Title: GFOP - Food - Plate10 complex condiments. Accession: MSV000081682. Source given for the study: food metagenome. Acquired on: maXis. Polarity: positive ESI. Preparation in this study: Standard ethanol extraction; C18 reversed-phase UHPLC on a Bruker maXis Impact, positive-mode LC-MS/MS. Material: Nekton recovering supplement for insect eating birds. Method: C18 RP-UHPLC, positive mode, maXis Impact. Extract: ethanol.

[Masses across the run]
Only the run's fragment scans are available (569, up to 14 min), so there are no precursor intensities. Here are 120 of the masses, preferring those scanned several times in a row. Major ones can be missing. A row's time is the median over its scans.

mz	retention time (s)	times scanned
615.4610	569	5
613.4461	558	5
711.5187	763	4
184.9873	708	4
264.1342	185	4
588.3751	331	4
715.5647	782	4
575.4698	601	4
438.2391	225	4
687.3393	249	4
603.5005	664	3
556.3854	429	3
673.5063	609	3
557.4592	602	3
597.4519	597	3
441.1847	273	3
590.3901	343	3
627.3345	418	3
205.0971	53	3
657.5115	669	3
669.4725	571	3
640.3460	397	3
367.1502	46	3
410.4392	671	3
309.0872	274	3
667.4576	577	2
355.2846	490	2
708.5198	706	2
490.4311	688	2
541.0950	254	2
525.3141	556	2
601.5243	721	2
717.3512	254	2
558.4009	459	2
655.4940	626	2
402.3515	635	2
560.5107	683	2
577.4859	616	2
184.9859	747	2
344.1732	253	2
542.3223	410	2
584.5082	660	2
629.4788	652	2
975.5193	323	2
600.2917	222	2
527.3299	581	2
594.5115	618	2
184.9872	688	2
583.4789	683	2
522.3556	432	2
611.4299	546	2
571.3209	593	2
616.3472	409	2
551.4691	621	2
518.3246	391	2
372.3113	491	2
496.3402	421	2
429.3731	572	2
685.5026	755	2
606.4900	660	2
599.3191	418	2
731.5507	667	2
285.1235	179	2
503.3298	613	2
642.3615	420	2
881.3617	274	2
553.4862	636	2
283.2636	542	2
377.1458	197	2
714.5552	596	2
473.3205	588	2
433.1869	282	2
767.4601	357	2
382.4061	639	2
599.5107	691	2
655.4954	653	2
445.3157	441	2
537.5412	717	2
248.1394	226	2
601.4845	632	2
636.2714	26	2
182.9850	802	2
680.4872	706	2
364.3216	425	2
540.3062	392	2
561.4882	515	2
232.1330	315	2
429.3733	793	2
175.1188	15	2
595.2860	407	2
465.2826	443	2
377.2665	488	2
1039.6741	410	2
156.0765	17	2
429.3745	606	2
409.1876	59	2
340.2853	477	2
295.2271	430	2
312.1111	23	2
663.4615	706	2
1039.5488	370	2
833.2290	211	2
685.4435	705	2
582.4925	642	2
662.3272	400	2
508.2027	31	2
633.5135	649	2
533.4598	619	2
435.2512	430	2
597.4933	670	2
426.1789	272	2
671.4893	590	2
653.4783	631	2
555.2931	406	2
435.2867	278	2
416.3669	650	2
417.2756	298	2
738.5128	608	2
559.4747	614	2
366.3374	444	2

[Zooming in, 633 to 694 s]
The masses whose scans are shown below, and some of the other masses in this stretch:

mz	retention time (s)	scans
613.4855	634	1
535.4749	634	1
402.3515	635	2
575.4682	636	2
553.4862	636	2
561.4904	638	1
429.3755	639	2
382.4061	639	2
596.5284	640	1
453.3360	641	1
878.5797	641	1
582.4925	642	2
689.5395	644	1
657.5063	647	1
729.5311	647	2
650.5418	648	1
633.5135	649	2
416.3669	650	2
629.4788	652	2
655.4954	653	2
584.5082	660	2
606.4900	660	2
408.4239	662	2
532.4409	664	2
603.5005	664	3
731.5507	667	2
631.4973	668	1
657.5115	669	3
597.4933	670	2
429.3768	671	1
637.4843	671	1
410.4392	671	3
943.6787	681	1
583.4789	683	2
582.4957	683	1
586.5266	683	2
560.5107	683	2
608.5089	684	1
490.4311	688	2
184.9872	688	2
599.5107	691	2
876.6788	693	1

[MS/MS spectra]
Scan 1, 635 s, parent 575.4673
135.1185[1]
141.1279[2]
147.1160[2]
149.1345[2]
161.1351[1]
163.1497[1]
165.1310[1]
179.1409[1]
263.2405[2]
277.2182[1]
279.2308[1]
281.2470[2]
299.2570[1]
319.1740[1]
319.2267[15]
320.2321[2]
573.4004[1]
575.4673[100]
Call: Best ion formula, uncertain: C36H63O5+. Confidence 0.81.
Peak formulas, by exact mass: 575.4673 precursor; 319.2267 C20H31O3+; 299.2570 C18H35O3+; 281.2470 C18H33O2+; 279.2308 C18H31O2+; 147.1160 C11H15+; 141.1279 C9H17O+

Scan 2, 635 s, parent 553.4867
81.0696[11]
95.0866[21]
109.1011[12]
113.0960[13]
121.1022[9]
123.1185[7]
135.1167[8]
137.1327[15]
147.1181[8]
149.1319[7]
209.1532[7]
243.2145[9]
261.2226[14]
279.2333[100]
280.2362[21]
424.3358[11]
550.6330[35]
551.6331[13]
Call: Fragments with one fitting formula: 149.1319 C11H17+, 137.1327 C10H17+, 135.1167 C10H15+, 109.1011 C8H13+, 81.0696 C6H9+.

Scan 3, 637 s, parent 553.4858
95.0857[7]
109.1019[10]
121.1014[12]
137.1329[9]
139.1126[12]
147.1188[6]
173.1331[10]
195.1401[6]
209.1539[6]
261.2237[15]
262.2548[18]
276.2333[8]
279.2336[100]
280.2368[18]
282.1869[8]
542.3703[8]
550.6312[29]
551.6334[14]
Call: Fragments with one fitting formula: 173.1331 C13H17+, 139.1126 C9H15O+, 137.1329 C10H17+, 121.1014 C9H13+, 109.1019 C8H13+, 95.0857 C7H11+.

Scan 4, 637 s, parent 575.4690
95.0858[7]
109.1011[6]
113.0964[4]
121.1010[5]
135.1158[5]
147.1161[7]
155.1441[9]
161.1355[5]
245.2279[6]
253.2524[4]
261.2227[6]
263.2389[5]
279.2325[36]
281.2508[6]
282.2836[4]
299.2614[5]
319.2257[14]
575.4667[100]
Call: Best ion formula, uncertain: C36H63O5+. A better scan would help confirm this. Confidence 0.79.
Peak formulas, by exact mass: 575.4667 precursor; 319.2257 C20H31O3+; 279.2325 C18H31O2+; 253.2524 C17H33O+; 147.1161 C11H15+; 135.1158 C10H15+; 121.1010 C9H13+; 113.0964 C7H13O+; 109.1011 C8H13+; 95.0858 C7H11+

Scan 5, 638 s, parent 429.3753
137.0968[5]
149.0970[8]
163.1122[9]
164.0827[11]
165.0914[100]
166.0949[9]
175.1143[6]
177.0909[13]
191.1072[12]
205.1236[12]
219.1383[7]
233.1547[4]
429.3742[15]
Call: Ion formula C29H49O2+; adduct and structure open. Confidence 0.99. Class: Prenol lipids.
Structure candidates, most likely first: Cc1c(C)c2c(c(C)c1O)C=CC(C)(CCCC(C)CCCC(C)CCCC(C)C)O2 as [M+H]+, p=0.12; Tocopherylquinone, CC1=C(C)C(=O)C(CCC(C)(O)CCCC(C)CCCC(C)CCCC(C)C)=C(C)C1=O as [M+H-H2O]+, p=0.09; Cc1c(C)c2c(c(C)c1O)CCC(C)(CCCC(C)CCCC(C)CCCC(C)(C)O)O2 as [M+H-H2O]+, p=0.04; 13-hydroxy-alpha-tocopherol, Cc1c(C)c2c(c(C)c1O)CCC(C)(CCCC(C)CCCC(C)CCCC(C)CO)O2 as [M+H-H2O]+, p=0.03; none of these, p=0.72
Peak formulas, by exact mass: 429.3742 precursor; 233.1547 C15H21O2+ loss of C14H28; 219.1383 C14H19O2+; 191.1072 C12H15O2+; 177.0909 C11H13O2+; 165.0914 C10H13O2+; 164.0827 C10H12O2+•; 163.1122 C11H15O+; 149.0970 C10H13O+; 137.0968 C9H13O+

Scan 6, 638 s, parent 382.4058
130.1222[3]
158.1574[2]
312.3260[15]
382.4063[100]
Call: Tentatively amylamine-C20:0, CCCCCCCCCCCCCCCCCCCC(=O)NCCCCC or a related isomer (C25H51NO, [M+H]+). Confidence 0.53.
Structure candidates, most likely first: amylamine-C20:0, CCCCCCCCCCCCCCCCCCCC(=O)NCCCCC as [M+H]+, p=0.07; 4-hexadecyl-4-(3-methylbutyl)morpholin-4-ium, CCCCCCCCCCCCCCCC[N+]1(CCC(C)C)CCOCC1 as [M]+, p=0.05; none of these, p=0.88
Peak formulas, by exact mass: 382.4063 precursor; 312.3260 C20H42NO+ loss of C5H10; 130.1222 C7H16NO+

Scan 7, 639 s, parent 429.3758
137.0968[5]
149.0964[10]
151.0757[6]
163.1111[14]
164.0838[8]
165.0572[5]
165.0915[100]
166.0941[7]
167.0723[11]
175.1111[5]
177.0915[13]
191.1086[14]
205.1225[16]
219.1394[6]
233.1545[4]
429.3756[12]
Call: Ion formula C29H49O2+; adduct and structure open. Confidence 0.99. Class: Prenol lipids.
Structure candidates, most likely first: Cc1c(C)c2c(c(C)c1O)C=CC(C)(CCCC(C)CCCC(C)CCCC(C)C)O2 as [M+H]+, p=0.12; Tocopherylquinone, CC1=C(C)C(=O)C(CCC(C)(O)CCCC(C)CCCC(C)CCCC(C)C)=C(C)C1=O as [M+H-H2O]+, p=0.09; Cc1c(C)c2c(c(C)c1O)CCC(C)(CCCC(C)CCCC(C)CCCC(C)(C)O)O2 as [M+H-H2O]+, p=0.04; 13-hydroxy-alpha-tocopherol, Cc1c(C)c2c(c(C)c1O)CCC(C)(CCCC(C)CCCC(C)CCCC(C)CO)O2 as [M+H-H2O]+, p=0.03; none of these, p=0.72
Peak formulas, by exact mass: 429.3756 precursor; 233.1545 C15H21O2+ loss of C14H28; 205.1225 C13H17O2+; 177.0915 C11H13O2+; 175.1111 C12H15O+; 165.0915 C10H13O2+; 163.1111 C11H15O+; 151.0757 C9H11O2+; 149.0964 C10H13O+; 137.0968 C9H13O+

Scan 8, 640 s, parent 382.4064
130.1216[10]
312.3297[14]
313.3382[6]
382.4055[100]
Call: Ion formula C25H52NO+; adduct and structure open. A better scan would help confirm this.

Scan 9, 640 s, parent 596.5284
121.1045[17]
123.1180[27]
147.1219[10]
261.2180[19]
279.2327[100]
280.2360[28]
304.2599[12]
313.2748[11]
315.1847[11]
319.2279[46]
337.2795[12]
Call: Tentative formulas, best first: C36H70NO5+, score 0.09.

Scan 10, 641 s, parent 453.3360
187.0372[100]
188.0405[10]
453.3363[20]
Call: Best ion formula, uncertain: C28H46NaO3+. Confidence 0.58.
Structure candidates for C28H46O3 [M+Na]+, most likely first: Cc1c(O)cc2c(c1C=O)OC(C)(CCCC(C)CCCC(C)CCCC(C)C)CC2, p=0.11; Cc1cc(O)c(C=O)c2c1OC(C)(CCCC(C)CCCC(C)CCCC(C)C)CC2, p=0.10; CC(=O)c1c(O)ccc2c1OC(C)(CCCC(C)CCCC(C)CCCC(C)C)CC2, p=0.06; CC(=O)c1cc2c(cc1O)OC(C)(CCCC(C)CCCC(C)CCCC(C)C)CC2, p=0.04; none of these, p=0.69
Peak formulas, by exact mass: 453.3363 precursor; 187.0372 C9H8NaO3+

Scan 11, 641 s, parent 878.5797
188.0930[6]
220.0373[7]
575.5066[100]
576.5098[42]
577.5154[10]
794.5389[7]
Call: Tentatively CCCCCC=CCC=CCCCCCCCC(=O)OC(COC(=O)CCCCCCCCCCCCCCC)COP(=O)(O)OCCNCC1(O)OCC(O)C(O)C1O or a related isomer (C45H84NO13P, [M+H]+). Confidence 0.61. Class: Glycerophospholipids.
Peak formulas, by exact mass: 220.0373 C7H11NO5P+

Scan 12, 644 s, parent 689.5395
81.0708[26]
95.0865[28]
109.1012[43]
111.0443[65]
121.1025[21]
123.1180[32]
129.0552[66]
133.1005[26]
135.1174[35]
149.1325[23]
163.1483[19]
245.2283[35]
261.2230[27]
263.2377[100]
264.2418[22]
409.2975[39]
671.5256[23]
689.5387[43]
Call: Fragments with one fitting formula: 163.1483 C12H19+, 149.1325 C11H17+, 135.1174 C10H15+, 133.1005 C10H13+, 129.0552 C6H9O3+, 111.0443 C6H7O2+, 109.1012 C8H13+, 81.0708 C6H9+.

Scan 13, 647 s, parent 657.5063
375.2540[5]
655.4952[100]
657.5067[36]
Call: Best ion formula, uncertain: C39H70NaO6+. This spectrum alone may not be enough to confirm it.

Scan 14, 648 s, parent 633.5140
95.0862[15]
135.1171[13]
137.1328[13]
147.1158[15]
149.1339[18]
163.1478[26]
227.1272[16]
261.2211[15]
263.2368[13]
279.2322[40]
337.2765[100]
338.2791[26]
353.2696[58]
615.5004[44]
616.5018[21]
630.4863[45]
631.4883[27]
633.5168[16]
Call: Mass differences fit H2O to 615.5004. Fragments with one fitting formula: 163.1478 C12H19+, 137.1328 C10H17+, 135.1171 C10H15+, 95.0862 C7H11+.

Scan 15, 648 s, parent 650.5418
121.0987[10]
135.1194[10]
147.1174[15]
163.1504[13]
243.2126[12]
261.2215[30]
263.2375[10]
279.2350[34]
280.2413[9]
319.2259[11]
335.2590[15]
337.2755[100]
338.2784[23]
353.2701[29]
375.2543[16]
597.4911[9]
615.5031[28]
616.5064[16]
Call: Mass differences fit H2O + NH3 to 615.5031. Fragments with one fitting formula: 147.1174 C11H15+.

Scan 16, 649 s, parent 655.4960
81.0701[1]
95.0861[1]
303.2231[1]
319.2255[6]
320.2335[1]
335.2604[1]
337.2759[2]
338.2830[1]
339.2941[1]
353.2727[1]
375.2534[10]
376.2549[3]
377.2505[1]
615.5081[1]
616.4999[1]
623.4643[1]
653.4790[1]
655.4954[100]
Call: Fragments with one fitting formula: 95.0861 C7H11+, 81.0701 C6H9+.

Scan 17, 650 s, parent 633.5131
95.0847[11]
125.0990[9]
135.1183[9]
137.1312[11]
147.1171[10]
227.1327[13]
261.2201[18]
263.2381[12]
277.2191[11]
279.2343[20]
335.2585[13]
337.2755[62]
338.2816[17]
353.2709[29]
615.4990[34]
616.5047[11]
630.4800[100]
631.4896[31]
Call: Fragments with one fitting formula: 147.1171 C11H15+, 95.0847 C7H11+.

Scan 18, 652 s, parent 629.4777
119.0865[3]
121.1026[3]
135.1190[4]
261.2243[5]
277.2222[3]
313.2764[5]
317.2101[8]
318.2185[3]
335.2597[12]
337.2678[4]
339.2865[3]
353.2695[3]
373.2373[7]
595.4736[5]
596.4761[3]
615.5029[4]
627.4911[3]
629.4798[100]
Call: Best ion formula, uncertain: C39H65O6+.

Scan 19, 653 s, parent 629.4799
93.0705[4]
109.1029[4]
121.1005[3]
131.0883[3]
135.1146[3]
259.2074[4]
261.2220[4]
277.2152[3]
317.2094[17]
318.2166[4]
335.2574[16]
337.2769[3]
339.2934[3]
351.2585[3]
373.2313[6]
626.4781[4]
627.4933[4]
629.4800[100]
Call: Best ion formula, uncertain: C39H65O6+. A better scan would help confirm this. Confidence 0.75.
Peak formulas, by exact mass: 629.4800 precursor; 335.2574 C21H35O3+; 317.2094 C20H29O3+; 277.2152 C18H29O2+; 261.2220 C18H29O+; 121.1005 C9H13+; 93.0705 C7H9+

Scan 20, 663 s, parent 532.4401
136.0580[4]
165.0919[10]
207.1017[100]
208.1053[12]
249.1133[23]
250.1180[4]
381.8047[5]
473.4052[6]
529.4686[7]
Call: Tentative formulas, best first: C30H62NO4S+, score 0.25.

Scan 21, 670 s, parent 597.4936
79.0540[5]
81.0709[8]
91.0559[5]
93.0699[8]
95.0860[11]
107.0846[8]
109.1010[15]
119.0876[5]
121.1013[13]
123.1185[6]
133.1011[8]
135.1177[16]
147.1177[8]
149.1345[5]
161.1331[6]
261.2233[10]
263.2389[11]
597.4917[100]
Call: Fragments with one fitting formula: 161.1331 C12H17+, 135.1177 C10H15+, 133.1011 C10H13+, 121.1013 C9H13+, 109.1010 C8H13+, 107.0846 C8H11+, 95.0860 C7H11+, 93.0699 C7H9+, 79.0540 C6H7+.

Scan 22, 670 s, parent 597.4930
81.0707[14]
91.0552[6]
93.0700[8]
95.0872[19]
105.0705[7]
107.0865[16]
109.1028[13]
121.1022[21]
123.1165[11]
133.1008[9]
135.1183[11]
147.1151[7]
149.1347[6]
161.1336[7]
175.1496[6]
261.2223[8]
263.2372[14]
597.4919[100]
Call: Fragments with one fitting formula: 133.1008 C10H13+, 123.1165 C9H15+, 105.0705 C8H9+, 93.0700 C7H9+, 81.0707 C6H9+.

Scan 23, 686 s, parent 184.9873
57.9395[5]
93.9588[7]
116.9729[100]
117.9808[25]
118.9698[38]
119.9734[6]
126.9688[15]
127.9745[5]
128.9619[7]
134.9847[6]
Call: Likely inorganic or metal-containing ion. Confidence 0.80.

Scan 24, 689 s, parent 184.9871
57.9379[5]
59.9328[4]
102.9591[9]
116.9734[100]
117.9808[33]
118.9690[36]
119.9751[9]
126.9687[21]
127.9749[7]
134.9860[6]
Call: Likely inorganic or metal-containing ion. Confidence 0.80.

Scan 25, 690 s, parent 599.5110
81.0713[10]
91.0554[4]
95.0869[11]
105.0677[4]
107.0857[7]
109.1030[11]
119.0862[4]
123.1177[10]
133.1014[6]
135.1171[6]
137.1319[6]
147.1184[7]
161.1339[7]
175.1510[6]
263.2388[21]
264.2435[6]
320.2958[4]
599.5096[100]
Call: Fragments with one fitting formula: 137.1319 C10H17+, 135.1171 C10H15+, 133.1014 C10H13+, 119.0862 C9H11+, 107.0857 C8H11+.

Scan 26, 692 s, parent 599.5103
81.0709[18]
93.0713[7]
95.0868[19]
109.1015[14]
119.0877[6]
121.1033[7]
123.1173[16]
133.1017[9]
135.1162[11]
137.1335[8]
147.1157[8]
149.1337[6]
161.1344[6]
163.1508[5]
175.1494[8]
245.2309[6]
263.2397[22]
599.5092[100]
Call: Fragments with one fitting formula: 135.1162 C10H15+, 133.1017 C10H13+, 123.1173 C9H15+, 109.1015 C8H13+.

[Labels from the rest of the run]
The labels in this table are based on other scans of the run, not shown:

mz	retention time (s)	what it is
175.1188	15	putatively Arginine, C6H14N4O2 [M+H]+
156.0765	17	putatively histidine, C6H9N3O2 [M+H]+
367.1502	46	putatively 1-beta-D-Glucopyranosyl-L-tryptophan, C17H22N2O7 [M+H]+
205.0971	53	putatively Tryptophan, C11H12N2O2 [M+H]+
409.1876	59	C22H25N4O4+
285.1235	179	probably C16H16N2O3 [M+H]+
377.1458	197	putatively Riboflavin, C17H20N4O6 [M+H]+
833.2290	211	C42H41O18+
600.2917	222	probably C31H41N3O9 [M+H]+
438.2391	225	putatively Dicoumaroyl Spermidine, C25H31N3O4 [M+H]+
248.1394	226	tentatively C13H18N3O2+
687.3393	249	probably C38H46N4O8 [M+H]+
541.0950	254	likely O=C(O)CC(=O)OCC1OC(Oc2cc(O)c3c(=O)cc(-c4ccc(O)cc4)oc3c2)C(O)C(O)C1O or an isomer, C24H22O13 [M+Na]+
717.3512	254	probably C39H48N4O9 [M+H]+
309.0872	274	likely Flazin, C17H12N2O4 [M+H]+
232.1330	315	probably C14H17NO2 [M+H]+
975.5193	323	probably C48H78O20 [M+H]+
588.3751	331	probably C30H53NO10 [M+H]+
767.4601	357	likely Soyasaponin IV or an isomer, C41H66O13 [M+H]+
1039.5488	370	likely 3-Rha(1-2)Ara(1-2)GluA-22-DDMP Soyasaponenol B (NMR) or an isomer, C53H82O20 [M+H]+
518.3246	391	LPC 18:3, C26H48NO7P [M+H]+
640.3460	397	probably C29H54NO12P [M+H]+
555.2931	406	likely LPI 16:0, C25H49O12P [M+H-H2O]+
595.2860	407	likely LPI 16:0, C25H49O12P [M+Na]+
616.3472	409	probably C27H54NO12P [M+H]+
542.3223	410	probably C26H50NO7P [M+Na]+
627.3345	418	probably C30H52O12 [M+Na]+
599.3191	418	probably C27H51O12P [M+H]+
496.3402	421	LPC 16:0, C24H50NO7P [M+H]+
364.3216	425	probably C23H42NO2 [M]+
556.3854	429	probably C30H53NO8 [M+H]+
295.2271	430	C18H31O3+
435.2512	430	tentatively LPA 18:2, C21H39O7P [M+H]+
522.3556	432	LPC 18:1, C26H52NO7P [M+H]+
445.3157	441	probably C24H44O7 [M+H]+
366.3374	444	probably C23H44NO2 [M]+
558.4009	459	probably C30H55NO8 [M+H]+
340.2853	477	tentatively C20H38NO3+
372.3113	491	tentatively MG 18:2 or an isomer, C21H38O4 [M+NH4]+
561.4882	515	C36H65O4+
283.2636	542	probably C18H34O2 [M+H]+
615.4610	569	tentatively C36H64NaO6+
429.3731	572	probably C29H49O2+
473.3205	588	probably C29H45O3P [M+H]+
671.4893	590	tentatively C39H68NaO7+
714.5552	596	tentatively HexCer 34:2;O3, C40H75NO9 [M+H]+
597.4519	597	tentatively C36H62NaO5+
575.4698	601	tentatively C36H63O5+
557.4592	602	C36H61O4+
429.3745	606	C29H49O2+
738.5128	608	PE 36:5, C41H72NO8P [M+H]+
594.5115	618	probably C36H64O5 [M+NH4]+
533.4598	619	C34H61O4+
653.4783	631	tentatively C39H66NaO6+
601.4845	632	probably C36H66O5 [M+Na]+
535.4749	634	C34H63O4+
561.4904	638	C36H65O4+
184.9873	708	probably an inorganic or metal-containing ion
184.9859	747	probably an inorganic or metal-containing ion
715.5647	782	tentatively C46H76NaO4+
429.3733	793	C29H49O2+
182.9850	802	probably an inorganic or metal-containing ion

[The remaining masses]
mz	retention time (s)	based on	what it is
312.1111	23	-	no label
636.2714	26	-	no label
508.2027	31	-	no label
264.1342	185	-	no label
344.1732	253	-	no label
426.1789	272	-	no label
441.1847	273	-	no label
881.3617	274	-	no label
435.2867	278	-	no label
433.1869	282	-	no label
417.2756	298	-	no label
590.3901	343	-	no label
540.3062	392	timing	probably [M+Na]+ of the molecule that gives 518.3246 (LPC 18:3)
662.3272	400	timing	probably [M+Na]+ of the molecule that gives 640.3460 (C29H54NO12P)
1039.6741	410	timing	probably [2M+H]+ of the molecule that gives 542.3223 (C26H50NO7P)
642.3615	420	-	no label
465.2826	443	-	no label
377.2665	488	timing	probably [M+Na]+ of the molecule that gives 372.3113 (tentatively MG 18:2 or an isomer)
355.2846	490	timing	probably [M+H]+ of the molecule that gives 372.3113 (tentatively MG 18:2 or an isomer)
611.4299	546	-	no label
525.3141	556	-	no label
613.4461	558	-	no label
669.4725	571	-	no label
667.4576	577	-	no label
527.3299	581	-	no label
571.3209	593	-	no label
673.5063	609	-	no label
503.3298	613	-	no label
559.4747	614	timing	probably [M+H-H2O]+ of the molecule that gives 594.5115 (C36H64O5)
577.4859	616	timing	probably [M+H]+ of the molecule that gives 594.5115 (C36H64O5)
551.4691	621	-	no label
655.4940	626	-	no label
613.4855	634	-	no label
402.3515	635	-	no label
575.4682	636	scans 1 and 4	tentatively C36H63O5+
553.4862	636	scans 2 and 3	no label
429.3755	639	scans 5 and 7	C29H49O2+
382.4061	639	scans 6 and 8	tentatively amylamine-C20:0 or an isomer, C25H51NO [M+H]+
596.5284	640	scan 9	no label
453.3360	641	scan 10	tentatively C28H46NaO3+
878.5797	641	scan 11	tentatively CCCCCC=CCC=CCCCCCCCC(=O)OC(COC(=O)CCCCCCCCCCCCCCC)COP(=O)(O)OCCNCC1(O)OCC(O)C(O)C1O or an isomer, C45H84NO13P [M+H]+
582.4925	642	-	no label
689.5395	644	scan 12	no label
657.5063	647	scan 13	tentatively C39H70NaO6+
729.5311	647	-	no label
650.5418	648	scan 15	no label
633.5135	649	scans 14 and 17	no label
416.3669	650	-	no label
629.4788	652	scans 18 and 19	tentatively C39H65O6+
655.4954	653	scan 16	no label
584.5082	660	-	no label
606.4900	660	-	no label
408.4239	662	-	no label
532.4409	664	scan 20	no label
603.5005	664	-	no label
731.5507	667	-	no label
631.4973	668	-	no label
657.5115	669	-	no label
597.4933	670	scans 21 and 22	no label
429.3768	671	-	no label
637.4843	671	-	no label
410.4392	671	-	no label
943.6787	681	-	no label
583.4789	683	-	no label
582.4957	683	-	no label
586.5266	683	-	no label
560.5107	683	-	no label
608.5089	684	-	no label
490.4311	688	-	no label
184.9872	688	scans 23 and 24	probably an inorganic or metal-containing ion
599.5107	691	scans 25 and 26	no label
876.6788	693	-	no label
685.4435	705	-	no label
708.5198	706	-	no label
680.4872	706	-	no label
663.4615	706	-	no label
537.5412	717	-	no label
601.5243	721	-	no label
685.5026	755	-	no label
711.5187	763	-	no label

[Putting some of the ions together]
- At 391 s, 2 masses probably come from one molecule, LPC 18:3 (C26H48NO7P): 518.3246 [M+H]+ and 540.3062 [M+Na]+.
- At 397 s, 2 masses probably come from one molecule, C29H54NO12P: 640.3460 [M+H]+ and 662.3272 [M+Na]+.
- At 410 s, 2 masses probably come from one molecule, C26H50NO7P: 542.3223 [M+Na]+ and 1039.6741 [2M+H]+.
- At 491 s, 3 masses probably come from one molecule, tentatively MG 18:2 or an isomer (C21H38O4): 372.3113 [M+NH4]+, 355.2846 [M+H]+ and 377.2665 [M+Na]+.
- At 618 s, 3 masses probably come from one molecule, C36H64O5: 594.5115 [M+NH4]+, 577.4859 [M+H]+ and 559.4747 [M+H-H2O]+.